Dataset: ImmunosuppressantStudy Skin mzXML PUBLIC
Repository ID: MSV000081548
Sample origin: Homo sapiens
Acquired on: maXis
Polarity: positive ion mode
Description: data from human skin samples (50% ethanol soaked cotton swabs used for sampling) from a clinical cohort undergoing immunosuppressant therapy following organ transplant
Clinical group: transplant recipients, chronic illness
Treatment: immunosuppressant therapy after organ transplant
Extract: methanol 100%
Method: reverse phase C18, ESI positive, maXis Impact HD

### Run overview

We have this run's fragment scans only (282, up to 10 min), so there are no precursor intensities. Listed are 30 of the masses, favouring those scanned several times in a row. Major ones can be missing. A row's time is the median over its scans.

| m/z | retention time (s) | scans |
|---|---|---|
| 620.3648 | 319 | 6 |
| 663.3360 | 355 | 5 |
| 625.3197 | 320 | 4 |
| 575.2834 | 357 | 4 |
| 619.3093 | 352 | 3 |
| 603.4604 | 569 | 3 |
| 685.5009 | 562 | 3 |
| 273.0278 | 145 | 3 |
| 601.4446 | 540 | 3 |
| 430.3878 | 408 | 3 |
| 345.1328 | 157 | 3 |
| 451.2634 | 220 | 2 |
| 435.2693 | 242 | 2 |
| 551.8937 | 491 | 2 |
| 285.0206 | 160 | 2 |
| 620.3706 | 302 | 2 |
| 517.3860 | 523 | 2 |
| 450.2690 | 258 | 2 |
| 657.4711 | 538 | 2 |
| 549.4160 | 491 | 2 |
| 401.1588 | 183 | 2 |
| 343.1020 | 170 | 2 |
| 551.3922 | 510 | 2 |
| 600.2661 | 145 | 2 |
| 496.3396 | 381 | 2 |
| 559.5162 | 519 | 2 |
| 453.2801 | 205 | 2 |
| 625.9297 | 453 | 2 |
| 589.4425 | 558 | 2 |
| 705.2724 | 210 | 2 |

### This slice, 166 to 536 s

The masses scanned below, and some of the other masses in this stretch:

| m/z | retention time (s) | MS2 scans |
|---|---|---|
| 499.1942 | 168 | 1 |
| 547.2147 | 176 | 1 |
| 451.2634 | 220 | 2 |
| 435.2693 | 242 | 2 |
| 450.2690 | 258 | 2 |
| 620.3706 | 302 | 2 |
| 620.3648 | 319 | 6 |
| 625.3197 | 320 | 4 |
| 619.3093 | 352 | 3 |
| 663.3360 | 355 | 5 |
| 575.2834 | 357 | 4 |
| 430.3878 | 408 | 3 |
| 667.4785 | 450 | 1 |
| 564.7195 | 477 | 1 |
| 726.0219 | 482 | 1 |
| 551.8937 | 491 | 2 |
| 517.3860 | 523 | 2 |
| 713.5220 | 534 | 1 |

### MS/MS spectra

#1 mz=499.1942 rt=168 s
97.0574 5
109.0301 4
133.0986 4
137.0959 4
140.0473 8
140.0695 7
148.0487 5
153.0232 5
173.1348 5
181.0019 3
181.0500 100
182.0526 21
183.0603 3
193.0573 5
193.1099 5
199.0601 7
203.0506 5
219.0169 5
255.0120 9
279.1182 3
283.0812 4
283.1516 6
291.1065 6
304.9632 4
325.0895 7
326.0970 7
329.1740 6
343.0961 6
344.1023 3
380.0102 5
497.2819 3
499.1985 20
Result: Tentative composition C25H32NaO9+. Another ion of the same compound would help confirm this. (p = 0.62).
Annotated peaks: 181.0500 C9H9O4+; 199.0601 C9H11O5+; 283.1516 C13H24NaO5+; 325.0895 C13H18NaO8+; 343.0961 C22H15O4+; 499.1985 precursor

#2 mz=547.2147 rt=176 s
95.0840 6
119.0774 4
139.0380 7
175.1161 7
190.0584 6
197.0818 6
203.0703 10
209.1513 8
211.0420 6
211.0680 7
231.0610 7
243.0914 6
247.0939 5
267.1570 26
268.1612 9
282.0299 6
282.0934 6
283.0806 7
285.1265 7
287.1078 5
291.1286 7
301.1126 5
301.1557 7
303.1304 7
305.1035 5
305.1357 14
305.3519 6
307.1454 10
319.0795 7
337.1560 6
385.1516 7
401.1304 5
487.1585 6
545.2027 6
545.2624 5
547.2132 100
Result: Tentative composition C26H36NaO11+. A better scan would help confirm this. (p = 0.77).
Annotated peaks: 139.0380 C7H7O3+; 197.0818 C10H13O4+; 203.0703 C12H11O3+; 209.1513 C11H22NaO2+; 247.0939 C12H16NaO4+; 267.1570 C13H24NaO4+; 287.1078 C20H15O2+; 301.1126 C10H21O10+; 301.1557 C20H22NaO+; 303.1304 C10H23O10+; 305.1035 C16H17O6+; 305.1357 C15H22NaO5+; 385.1516 C18H25O9+; 487.1585 C23H28NaO10+; 547.2132 precursor

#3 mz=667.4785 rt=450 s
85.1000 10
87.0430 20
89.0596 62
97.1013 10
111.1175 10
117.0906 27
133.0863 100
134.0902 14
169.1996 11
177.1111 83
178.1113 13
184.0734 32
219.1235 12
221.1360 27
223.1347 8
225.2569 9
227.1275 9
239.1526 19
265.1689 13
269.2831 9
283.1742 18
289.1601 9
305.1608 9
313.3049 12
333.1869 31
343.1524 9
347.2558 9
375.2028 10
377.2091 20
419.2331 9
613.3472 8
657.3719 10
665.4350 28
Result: Small ions: 133.0863 C6H13O3+, 111.1175 C8H15+, 97.1013 C7H13+, 89.0596 C4H9O2+. Formula: undetermined. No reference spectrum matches.

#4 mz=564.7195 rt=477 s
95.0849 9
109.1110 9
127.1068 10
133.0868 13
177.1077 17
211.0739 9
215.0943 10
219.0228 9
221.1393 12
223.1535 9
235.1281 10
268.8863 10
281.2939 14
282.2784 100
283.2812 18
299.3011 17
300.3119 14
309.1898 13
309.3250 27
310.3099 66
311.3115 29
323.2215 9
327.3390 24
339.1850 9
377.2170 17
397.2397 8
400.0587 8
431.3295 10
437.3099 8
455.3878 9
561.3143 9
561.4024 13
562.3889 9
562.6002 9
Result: Small ions: 133.0868 C6H13O3+, 95.0849 C7H11+. Formula: undetermined. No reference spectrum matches.

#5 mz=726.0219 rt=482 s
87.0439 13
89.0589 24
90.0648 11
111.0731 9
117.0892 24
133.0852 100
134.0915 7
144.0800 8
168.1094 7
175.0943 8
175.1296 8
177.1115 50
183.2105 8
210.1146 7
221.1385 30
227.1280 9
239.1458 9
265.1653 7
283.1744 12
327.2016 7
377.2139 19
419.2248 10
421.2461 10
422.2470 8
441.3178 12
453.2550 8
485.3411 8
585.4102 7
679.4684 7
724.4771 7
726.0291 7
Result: Small ions: 144.0800 C10H10N+, 89.0589 C4H9O2+, 87.0439 C4H7O2+. Formula: undetermined. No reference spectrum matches.

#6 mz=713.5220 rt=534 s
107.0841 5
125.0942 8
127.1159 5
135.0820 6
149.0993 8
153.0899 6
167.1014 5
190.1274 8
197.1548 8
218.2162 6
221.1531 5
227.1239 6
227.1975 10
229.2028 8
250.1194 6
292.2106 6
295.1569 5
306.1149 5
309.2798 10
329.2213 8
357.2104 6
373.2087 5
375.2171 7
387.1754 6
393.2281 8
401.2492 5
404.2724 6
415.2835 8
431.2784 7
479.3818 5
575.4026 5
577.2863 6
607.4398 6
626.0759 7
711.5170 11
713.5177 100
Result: Tentative composition C38H74NaO10+. Another ion of the same compound would help confirm this.

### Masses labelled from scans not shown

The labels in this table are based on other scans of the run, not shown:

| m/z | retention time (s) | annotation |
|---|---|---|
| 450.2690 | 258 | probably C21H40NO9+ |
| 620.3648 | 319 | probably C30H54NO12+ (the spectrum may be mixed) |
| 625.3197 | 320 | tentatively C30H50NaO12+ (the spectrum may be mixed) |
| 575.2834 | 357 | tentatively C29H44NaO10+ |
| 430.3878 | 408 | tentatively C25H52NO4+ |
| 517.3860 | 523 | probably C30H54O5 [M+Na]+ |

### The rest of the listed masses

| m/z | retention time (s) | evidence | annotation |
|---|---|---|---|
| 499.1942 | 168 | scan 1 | tentatively C25H32NaO9+ |
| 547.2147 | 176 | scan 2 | tentatively C26H36NaO11+ |
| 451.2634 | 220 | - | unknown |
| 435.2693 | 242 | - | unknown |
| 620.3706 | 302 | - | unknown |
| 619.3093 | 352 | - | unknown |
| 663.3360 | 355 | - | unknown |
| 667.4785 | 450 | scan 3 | unknown |
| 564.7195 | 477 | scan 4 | unknown |
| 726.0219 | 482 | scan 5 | unknown |
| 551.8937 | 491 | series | probably an ethoxylated polymer, in a series with steps of C2H4O |
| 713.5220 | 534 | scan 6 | tentatively C38H74NaO10+ |